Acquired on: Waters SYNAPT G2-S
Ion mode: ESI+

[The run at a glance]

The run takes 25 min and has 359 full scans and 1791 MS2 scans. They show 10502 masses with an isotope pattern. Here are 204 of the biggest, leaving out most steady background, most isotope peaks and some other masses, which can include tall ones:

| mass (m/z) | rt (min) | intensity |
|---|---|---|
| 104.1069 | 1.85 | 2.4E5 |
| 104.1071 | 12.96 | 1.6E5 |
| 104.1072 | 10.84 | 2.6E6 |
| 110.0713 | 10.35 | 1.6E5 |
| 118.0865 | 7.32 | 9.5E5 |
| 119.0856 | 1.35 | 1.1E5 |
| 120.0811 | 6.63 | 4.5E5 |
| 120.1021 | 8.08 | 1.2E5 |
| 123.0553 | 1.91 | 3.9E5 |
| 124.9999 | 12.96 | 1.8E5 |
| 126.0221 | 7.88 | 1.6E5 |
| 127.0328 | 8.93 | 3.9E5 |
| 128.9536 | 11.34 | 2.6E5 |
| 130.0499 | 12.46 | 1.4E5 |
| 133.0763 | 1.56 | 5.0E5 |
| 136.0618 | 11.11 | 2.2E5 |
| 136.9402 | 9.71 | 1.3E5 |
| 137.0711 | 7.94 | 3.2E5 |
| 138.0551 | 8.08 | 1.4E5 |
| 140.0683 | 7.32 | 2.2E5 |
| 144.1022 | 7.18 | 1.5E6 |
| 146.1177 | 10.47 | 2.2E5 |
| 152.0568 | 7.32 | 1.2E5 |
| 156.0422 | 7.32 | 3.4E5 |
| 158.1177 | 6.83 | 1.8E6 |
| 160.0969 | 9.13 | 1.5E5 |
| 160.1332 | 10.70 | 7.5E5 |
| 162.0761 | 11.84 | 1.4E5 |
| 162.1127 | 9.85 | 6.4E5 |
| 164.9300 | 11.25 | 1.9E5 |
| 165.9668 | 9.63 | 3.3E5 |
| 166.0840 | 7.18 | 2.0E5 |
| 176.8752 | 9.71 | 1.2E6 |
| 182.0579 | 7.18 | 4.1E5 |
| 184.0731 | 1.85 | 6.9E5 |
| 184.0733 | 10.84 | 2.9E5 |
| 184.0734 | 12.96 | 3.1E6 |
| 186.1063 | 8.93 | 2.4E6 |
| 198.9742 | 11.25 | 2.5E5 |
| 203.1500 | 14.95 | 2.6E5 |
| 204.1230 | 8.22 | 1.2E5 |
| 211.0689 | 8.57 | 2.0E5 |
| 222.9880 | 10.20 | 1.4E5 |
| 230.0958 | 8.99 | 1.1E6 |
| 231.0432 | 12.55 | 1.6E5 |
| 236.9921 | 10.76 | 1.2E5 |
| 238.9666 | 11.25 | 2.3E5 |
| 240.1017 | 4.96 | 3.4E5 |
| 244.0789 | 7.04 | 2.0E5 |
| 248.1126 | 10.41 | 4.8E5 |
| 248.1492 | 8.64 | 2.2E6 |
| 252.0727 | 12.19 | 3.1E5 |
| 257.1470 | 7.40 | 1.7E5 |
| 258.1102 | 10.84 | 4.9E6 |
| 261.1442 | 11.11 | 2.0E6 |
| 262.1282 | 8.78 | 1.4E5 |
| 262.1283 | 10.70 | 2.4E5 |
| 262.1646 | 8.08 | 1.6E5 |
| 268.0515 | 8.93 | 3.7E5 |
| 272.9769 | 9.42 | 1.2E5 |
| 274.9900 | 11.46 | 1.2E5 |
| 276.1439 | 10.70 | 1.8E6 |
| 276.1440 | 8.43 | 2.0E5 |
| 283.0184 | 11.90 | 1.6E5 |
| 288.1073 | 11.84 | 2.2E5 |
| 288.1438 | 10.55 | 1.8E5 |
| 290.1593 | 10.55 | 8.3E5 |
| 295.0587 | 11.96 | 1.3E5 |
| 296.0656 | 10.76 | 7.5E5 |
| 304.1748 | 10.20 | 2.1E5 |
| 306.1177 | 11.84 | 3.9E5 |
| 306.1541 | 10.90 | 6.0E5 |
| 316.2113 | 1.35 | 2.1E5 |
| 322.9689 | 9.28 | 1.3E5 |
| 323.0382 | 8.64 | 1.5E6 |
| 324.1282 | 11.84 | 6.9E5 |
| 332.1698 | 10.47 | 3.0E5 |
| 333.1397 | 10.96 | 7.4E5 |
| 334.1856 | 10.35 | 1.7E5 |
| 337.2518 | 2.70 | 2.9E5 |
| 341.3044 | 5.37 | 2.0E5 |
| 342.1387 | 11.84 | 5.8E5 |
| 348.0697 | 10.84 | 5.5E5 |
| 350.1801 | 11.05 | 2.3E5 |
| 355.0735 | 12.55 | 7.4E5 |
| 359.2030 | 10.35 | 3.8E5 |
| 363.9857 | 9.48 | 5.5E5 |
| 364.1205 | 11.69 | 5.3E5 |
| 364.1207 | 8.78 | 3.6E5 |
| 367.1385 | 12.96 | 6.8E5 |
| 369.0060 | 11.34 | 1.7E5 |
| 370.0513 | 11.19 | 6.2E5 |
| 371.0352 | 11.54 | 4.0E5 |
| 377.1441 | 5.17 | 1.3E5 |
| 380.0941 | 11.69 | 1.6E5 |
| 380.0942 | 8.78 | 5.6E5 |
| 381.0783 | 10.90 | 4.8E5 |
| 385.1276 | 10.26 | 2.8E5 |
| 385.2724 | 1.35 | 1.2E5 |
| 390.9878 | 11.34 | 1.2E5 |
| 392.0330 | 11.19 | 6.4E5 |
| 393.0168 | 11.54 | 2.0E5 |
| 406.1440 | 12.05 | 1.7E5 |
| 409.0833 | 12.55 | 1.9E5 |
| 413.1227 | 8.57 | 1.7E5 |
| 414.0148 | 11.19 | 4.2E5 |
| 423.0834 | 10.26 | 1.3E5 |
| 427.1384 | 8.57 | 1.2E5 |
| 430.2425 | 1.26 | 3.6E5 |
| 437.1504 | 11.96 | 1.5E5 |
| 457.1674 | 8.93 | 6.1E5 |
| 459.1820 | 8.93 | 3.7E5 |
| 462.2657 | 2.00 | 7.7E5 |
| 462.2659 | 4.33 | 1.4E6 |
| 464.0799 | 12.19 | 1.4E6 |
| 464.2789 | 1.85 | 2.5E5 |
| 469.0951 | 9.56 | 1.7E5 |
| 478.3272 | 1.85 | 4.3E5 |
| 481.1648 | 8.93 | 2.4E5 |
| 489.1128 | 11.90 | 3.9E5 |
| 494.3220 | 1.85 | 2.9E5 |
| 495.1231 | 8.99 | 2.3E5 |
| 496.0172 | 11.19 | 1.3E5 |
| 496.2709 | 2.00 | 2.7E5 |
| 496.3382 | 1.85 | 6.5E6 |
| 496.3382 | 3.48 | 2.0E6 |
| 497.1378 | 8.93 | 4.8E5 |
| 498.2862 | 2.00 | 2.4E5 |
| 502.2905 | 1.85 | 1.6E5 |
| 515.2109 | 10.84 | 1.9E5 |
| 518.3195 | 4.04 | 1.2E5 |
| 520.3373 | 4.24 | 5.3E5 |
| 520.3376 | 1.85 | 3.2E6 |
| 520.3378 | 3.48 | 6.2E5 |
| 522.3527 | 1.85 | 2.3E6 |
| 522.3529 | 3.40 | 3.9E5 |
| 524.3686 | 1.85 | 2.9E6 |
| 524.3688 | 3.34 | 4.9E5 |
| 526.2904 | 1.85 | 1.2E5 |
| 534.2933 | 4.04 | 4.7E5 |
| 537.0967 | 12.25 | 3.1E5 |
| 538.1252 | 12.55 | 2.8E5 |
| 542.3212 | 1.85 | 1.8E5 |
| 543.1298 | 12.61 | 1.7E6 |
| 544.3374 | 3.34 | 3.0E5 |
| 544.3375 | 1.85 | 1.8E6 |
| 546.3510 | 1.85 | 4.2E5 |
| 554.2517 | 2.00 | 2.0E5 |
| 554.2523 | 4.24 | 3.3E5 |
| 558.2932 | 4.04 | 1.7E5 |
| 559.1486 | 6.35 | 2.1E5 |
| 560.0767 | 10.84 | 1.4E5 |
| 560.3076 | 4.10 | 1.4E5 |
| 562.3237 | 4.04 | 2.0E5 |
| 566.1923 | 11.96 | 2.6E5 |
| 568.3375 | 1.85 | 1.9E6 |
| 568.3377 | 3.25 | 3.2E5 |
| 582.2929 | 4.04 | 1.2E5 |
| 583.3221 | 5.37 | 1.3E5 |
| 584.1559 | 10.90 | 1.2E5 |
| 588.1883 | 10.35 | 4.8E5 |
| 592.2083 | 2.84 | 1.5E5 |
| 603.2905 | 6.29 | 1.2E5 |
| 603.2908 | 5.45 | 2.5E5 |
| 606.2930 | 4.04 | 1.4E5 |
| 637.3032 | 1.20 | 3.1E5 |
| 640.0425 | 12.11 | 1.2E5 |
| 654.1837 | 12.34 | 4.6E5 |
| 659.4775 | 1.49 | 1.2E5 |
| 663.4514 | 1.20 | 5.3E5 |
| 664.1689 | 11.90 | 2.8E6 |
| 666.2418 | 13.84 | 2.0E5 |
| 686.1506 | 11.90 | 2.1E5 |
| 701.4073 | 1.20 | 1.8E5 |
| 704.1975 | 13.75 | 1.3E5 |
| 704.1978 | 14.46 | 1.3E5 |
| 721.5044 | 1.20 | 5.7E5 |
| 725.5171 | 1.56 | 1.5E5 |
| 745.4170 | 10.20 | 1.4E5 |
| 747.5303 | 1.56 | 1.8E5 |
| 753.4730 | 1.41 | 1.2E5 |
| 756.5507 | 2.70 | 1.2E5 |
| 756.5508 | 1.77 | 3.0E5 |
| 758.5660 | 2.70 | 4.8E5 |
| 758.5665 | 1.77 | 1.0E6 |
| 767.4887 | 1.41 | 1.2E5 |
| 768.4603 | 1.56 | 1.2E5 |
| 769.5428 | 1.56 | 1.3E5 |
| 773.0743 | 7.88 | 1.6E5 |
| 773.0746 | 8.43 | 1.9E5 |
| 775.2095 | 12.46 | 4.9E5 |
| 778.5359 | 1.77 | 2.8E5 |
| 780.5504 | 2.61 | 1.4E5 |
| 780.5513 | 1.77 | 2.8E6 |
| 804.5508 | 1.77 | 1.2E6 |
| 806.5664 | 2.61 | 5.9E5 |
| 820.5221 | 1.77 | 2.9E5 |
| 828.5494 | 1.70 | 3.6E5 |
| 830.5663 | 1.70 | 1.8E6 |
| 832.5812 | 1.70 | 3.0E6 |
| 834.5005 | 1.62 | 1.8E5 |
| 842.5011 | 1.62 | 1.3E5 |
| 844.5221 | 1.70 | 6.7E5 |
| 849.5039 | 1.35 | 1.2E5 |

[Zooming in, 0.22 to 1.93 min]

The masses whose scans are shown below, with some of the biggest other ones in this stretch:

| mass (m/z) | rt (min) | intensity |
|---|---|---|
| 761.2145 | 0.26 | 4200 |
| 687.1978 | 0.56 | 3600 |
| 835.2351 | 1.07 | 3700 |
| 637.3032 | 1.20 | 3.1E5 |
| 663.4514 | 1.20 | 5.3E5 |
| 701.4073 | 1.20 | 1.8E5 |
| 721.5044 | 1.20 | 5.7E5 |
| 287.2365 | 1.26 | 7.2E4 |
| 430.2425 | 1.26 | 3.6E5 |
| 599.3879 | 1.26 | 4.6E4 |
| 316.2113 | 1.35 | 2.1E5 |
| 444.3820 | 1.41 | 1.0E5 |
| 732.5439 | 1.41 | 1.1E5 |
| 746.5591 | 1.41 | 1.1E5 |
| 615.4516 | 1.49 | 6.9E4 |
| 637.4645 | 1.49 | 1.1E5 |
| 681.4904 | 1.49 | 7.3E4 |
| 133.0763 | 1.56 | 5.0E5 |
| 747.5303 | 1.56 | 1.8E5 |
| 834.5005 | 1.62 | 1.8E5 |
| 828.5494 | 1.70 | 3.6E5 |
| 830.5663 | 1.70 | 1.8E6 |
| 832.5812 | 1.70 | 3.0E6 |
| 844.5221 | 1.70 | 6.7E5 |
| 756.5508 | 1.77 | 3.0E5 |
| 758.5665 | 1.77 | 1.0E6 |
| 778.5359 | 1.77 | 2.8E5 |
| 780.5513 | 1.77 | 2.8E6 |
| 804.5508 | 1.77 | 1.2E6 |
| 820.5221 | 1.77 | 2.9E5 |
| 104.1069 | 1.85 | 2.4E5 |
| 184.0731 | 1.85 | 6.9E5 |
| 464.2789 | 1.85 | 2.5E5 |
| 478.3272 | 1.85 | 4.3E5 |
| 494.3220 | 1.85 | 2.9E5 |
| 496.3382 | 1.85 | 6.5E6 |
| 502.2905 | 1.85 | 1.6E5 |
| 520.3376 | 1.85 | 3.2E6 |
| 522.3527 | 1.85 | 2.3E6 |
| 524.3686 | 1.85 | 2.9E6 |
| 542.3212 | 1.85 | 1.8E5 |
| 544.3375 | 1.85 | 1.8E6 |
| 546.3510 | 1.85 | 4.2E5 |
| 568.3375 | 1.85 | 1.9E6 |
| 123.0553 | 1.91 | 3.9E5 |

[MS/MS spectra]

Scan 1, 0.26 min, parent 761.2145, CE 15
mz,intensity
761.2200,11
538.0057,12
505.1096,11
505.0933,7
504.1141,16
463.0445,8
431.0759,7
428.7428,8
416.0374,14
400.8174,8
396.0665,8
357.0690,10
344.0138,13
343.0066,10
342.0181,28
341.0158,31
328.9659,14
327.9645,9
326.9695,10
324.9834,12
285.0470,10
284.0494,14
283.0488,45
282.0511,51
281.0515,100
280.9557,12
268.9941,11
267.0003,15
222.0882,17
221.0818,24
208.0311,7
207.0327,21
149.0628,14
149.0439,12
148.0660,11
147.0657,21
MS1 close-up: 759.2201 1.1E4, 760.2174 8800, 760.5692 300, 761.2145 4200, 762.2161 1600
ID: Reads as siloxane background ion. A better scan would help confirm this. Estimated probability 0.93.

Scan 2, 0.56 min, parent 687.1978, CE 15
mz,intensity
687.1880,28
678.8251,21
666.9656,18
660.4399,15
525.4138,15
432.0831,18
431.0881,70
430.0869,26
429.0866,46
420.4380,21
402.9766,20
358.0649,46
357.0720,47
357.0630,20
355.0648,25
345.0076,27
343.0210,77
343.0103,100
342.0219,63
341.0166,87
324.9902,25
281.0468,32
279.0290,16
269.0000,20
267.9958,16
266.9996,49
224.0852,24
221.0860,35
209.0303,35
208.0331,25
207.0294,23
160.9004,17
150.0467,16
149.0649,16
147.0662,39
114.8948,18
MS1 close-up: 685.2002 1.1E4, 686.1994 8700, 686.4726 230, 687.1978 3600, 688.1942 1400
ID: Best formula C24H38N4O17S as [M+H]+; not identified further.
Annotated peaks: 221.0860: C10H13N4S+; 224.0852: C10H14N3OS+; 358.0649: C20H12N3O2S+; 402.9766: C5H11N2O17S+; 430.0869: C10H24NO15S+

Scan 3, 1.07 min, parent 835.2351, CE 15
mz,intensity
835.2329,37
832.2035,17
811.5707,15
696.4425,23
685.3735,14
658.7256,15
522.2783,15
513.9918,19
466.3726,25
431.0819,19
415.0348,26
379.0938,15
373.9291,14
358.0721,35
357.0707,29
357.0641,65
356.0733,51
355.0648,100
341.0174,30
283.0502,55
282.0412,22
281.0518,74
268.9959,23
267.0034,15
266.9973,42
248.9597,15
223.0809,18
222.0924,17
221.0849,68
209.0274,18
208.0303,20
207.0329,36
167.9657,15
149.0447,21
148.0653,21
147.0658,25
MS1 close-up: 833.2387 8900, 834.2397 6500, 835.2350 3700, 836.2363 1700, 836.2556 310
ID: Reads as siloxane background ion. A better scan would help confirm this. Estimated probability 0.93.

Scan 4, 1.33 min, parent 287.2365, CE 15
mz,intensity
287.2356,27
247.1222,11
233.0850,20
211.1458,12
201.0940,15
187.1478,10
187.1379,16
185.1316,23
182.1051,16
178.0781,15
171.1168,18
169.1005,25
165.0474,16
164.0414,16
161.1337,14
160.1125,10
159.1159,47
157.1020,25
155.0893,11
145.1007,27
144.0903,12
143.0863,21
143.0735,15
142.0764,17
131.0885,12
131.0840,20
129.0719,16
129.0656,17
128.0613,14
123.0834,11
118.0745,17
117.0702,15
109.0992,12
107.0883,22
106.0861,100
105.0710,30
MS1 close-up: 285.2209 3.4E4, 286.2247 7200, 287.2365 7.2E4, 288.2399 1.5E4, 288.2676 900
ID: Ion formula probably C20H31O+. Much of the strong signal is not assigned to this ion.

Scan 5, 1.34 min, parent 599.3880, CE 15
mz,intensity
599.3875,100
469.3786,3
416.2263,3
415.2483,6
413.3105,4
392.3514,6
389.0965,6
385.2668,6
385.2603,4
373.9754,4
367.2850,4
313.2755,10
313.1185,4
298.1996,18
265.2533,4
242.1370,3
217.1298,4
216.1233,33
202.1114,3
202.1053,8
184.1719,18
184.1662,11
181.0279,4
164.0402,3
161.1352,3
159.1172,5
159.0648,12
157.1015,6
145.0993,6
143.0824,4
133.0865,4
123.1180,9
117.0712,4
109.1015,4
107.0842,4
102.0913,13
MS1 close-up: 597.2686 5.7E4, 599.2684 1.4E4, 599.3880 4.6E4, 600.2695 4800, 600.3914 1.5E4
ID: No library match. Formula: undetermined. Low-mass fragments fit 159.1172 C12H15+, 157.1015 C12H13+, 133.0865 C6H13O3+, 109.1015 C8H13+.

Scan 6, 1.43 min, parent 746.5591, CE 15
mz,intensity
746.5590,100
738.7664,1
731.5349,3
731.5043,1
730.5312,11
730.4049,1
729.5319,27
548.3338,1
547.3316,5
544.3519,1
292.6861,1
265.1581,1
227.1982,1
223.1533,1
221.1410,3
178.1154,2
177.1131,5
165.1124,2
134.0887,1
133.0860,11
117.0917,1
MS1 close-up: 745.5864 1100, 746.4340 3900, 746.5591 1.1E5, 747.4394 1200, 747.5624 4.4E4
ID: Composition C37H80NO13+; not identified further. Estimated probability 0.95. Class: Organooxygen compounds.
Annotated peaks: 117.0917: C6H13O2+; 133.0860: C6H13O3+; 165.1124: C7H17O4+; 177.1131: C8H17O4+; 223.1533: C10H23O5+; 265.1581: C19H21O+; 547.3316: C24H51O13+; 730.5312: C36H76NO13+ (loss of CH4); 746.5590: C37H80NO13+ (precursor)

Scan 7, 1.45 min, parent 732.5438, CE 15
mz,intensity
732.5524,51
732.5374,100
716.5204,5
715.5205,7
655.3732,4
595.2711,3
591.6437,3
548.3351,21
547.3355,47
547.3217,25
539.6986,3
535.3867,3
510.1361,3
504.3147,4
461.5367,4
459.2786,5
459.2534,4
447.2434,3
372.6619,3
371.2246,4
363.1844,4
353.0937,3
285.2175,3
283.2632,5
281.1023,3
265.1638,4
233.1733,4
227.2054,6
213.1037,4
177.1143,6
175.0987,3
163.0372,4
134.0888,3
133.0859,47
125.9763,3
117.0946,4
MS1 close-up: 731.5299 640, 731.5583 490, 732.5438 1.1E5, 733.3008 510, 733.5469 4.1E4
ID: Likely formula C36H74O13 ([M+NH4]+, ion C36H78NO13+). Estimated probability 0.75.
Ranked candidates for C36H74O13 [M+NH4]+: 0.43 CCCCCCCCCCCCOCCOCCOCCOCCOCCOCCOCCOCCOCCOCCOCCOCCO; 0.03 CCCCCCCOCCOCCOCCOCCOCCOCCOCCOCCOCCOCCOCCOCCOCCCCC; 0.54 something else
Annotated peaks: 133.0859: C6H13O3+; 177.1143: C11H15NO+•; 265.1638: C12H25O6+; 281.1023: C14H17O6+; 283.2632: C18H35O2+; 447.2434: C18H39O12+; 459.2786: C20H43O11+; 547.3355: C24H51O13+; 715.5205: C36H75O13+ (loss of NH3); 732.5524: C36H78NO13+ (precursor)

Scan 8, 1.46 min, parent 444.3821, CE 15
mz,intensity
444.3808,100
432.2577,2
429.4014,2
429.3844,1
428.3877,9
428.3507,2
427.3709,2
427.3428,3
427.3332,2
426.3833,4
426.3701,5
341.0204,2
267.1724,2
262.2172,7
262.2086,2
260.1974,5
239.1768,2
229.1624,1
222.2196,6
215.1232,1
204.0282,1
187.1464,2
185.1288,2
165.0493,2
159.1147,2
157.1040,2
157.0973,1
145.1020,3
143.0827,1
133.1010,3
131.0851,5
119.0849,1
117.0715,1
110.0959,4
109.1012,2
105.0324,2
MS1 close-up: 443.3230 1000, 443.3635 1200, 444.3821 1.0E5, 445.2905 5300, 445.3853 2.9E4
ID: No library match. Formula: undetermined. Low-mass fragments fit 157.0973 C7H13N2O2+, 145.1020 C11H13+, 133.1010 C10H13+, 131.0851 C10H11+, 119.0849 C9H11+, 110.0959 C7H12N+, 109.1012 C8H13+.

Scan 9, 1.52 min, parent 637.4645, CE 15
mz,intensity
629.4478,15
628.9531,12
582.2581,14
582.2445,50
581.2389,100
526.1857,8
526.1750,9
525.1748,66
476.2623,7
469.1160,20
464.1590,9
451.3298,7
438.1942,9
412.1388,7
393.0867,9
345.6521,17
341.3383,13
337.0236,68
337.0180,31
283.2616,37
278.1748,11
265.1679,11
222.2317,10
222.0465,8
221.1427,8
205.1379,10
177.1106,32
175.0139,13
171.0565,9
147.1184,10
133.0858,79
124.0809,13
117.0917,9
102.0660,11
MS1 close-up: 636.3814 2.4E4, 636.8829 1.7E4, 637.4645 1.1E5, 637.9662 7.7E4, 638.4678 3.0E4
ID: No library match. Formula: undetermined. Low-mass fragments fit 117.0917 C6H13O2+, 102.0660 C3H8N3O+. The spectrum may be mixed.

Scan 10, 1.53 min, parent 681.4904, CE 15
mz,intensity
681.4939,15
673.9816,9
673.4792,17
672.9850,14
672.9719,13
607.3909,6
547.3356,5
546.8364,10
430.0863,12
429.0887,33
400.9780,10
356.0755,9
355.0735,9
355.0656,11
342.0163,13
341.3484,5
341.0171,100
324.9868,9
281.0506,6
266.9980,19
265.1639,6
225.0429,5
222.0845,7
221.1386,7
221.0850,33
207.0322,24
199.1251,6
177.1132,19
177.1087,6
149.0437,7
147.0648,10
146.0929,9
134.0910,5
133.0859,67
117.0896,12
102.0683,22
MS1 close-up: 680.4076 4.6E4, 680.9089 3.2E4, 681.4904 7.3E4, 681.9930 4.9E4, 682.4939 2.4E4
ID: Reads as siloxane background ion. Estimated probability 0.95. The spectrum may be mixed.

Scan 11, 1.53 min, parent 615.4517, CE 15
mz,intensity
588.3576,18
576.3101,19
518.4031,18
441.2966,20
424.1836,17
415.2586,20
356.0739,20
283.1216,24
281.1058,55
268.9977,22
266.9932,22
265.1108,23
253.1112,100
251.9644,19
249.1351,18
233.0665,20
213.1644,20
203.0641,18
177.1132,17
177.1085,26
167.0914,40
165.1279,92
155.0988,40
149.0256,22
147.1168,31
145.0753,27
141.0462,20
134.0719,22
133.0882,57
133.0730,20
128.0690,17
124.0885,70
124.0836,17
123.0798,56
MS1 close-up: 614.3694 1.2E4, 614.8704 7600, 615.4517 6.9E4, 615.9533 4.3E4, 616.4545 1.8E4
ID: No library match. Formula: undetermined. Low-mass fragments fit 165.1279 C11H17O+, 147.1168 C11H15+, 145.0753 C9H9N2+. The spectrum may be mixed.

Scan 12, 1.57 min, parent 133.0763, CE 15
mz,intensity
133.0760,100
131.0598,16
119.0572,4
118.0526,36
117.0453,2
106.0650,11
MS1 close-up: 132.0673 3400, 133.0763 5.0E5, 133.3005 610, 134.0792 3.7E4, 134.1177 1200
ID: Likely formula C8H8N2 ([M+H]+, ion C8H9N2+). Estimated probability 0.99.
Ranked candidates for C8H8N2 [M+H]+: 0.52 5-Methylbenzimidazole, Cc1ccc2nc[nH]c2c1; 0.08 4-methyl-1H-benzimidazole, Cc1cccc2[nH]cnc12; 0.40 something else
Annotated peaks: 106.0650: C7H8N+ (loss of HCN); 117.0453: C7H5N2+ (loss of CH4); 118.0526: C7H6N2+•; 133.0760: C8H9N2+ (precursor)

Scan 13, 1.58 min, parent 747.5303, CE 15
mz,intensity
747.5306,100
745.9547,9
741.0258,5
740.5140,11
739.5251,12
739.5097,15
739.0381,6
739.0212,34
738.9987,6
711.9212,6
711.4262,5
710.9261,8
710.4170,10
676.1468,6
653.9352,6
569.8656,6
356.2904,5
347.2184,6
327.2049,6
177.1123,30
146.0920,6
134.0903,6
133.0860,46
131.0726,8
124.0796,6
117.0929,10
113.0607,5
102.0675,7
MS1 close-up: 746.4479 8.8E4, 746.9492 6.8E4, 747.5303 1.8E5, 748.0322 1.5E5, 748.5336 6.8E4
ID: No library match. Formula: undetermined. Low-mass fragments fit 146.0920 C5H12N3O2+, 113.0607 C6H9O2+. The spectrum may be mixed.

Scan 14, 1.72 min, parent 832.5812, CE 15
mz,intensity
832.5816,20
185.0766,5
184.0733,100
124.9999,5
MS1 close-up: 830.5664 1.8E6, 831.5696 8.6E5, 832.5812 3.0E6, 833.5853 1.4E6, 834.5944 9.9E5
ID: Likely formula C48H82NO8P ([M+H]+, ion C48H83NO8P+). Estimated probability 0.99. Class: Glycerophospholipids.
Annotated peaks: 124.9999: C2H6O4P+; 184.0733: C5H15NO4P+; 832.5816: C48H83NO8P+ (precursor)

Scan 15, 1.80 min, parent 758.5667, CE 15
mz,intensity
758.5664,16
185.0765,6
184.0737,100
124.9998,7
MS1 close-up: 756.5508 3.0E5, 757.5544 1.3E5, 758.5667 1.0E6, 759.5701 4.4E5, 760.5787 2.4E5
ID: Probably PC 34:2, C42H80NO8P, as [M+H]+. Estimated probability 0.81.
Annotated peaks: 124.9998: C2H6O4P+; 184.0737: C5H15NO4P+; 758.5664: C42H81NO8P+ (precursor)

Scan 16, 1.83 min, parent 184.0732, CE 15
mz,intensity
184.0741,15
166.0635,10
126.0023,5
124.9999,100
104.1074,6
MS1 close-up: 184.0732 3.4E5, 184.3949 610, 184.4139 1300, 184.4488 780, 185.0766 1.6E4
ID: Composition C5H15NO4P+; not identified further. May be an in-source fragment. Estimated probability 1.00.
Annotated peaks: 104.1074: C5H14NO+ (loss of HPO3); 124.9999: C2H6O4P+ (loss of C3H9N); 166.0635: C5H13NO3P+ (loss of H2O); 184.0741: C5H15NO4P+ (precursor)

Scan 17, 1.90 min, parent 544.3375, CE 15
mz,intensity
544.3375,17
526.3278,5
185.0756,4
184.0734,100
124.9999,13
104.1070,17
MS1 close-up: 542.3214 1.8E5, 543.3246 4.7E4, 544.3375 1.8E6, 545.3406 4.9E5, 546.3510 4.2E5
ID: Lipid LPC 20:4 (C28H50NO7P, [M+H]+); chains and positions are not fixed. Estimated probability 0.90.
Annotated peaks: 104.1070: C5H14NO+; 124.9999: C2H6O4P+; 184.0734: C5H15NO4P+; 526.3278: C28H49NO6P+ (loss of H2O); 544.3375: C28H51NO7P+ (precursor)

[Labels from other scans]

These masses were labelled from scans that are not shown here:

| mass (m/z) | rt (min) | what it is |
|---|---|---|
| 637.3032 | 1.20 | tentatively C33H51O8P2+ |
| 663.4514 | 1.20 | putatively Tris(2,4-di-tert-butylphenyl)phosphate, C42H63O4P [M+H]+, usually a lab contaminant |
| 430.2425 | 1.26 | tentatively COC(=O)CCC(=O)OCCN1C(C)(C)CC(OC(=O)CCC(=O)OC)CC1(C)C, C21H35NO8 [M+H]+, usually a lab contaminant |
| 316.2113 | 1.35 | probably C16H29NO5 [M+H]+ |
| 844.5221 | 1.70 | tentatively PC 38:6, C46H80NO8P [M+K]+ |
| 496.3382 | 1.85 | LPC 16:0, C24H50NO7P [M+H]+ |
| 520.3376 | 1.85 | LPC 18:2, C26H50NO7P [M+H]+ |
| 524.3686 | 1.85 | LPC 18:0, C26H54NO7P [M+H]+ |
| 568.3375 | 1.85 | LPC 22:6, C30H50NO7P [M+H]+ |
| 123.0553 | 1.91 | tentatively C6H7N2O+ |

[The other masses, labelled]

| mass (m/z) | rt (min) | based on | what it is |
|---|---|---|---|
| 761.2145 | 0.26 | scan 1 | probably a siloxane background ion |
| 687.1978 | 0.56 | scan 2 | probably C24H38N4O17S [M+H]+ |
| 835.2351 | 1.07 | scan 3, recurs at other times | probably a siloxane background ion (perhaps background, or a peak's tail) |
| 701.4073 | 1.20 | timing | probably [M+K]+ of the molecule that gives 663.4514 (putatively Tris(2,4-di-tert-butylphenyl)phosphate), usually a lab contaminant |
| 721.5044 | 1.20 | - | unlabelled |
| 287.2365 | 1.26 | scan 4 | tentatively C20H31O+ (the spectrum may be mixed) |
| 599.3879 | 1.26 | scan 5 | unlabelled |
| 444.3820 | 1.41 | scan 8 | unlabelled |
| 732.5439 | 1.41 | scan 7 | probably C36H74O13 [M+NH4]+, in a PEG-type series, so probably a contaminant |
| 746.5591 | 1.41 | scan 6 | C37H80NO13+, in a PEG-type series, so probably a contaminant |
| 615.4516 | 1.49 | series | likely an ethoxylated polymer, in a series 44.026 Da apart in neutral mass |
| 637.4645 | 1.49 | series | likely an ethoxylated polymer, in a series 44.026 Da apart in neutral mass |
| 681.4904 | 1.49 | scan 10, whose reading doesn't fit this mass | likely an ethoxylated polymer, in a series 44.026 Da apart in neutral mass |
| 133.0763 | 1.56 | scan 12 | probably C8H8N2 [M+H]+ |
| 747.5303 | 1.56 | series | likely an ethoxylated polymer, in a series 44.026 Da apart in neutral mass |
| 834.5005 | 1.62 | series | likely an ethoxylated polymer, in a series 44.026 Da apart in neutral mass |
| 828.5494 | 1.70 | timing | probably [M+Na]+ of the molecule that gives 844.5221 (tentatively PC 38:6) |
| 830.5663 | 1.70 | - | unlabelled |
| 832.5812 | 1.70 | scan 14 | probably C48H82NO8P [M+H]+ |
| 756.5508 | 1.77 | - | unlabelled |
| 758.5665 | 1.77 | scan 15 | likely PC 34:2, C42H80NO8P [M+H]+ |
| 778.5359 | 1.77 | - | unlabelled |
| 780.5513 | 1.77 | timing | probably [M+Na]+ of the molecule that gives 758.5665 (likely PC 34:2) |
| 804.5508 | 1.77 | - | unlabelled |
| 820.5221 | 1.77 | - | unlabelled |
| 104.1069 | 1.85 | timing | probably an in-source fragment of the molecule that gives 544.3375 (LPC 20:4) |
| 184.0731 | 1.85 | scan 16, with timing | C5H15NO4P+, probably an in-source fragment of the molecule that gives 544.3375 (LPC 20:4) |
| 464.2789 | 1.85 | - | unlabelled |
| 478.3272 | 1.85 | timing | probably [M+H-H2O]+ of the molecule that gives 496.3382 (LPC 16:0) |
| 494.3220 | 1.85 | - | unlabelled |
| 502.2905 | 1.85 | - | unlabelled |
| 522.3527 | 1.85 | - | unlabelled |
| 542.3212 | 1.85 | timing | probably [M+Na]+ of the molecule that gives 520.3376 (LPC 18:2) |
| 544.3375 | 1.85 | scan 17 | LPC 20:4, C28H50NO7P [M+H]+ |
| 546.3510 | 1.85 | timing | probably [M+Na]+ of the molecule that gives 524.3686 (LPC 18:0) |

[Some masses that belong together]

- At 1.20 min, 2 masses probably come from one molecule, putatively Tris(2,4-di-tert-butylphenyl)phosphate (C42H63O4P), usually a lab contaminant: 663.4514 [M+H]+ and 701.4073 [M+K]+.
- At 1.70 min, 2 masses probably come from one molecule, tentatively PC 38:6 (C46H80NO8P): 844.5221 [M+K]+ and 828.5494 [M+Na]+.
- At 1.77 min, 2 masses probably come from one molecule, likely PC 34:2 (C42H80NO8P): 758.5665 [M+H]+ and 780.5513 [M+Na]+.
- At 1.85 min, 3 masses probably come from one molecule, LPC 20:4 (C28H50NO7P): 544.3375 [M+H]+, 104.1069 fragment and 184.0731 fragment.
- At 1.85 min, 2 masses probably come from one molecule, LPC 16:0 (C24H50NO7P): 496.3382 [M+H]+ and 478.3272 [M+H-H2O]+.
- At 1.85 min, 2 masses probably come from one molecule, LPC 18:2 (C26H50NO7P): 520.3376 [M+H]+ and 542.3212 [M+Na]+.
- At 1.85 min, 2 masses probably come from one molecule, LPC 18:0 (C26H54NO7P): 524.3686 [M+H]+ and 546.3510 [M+Na]+.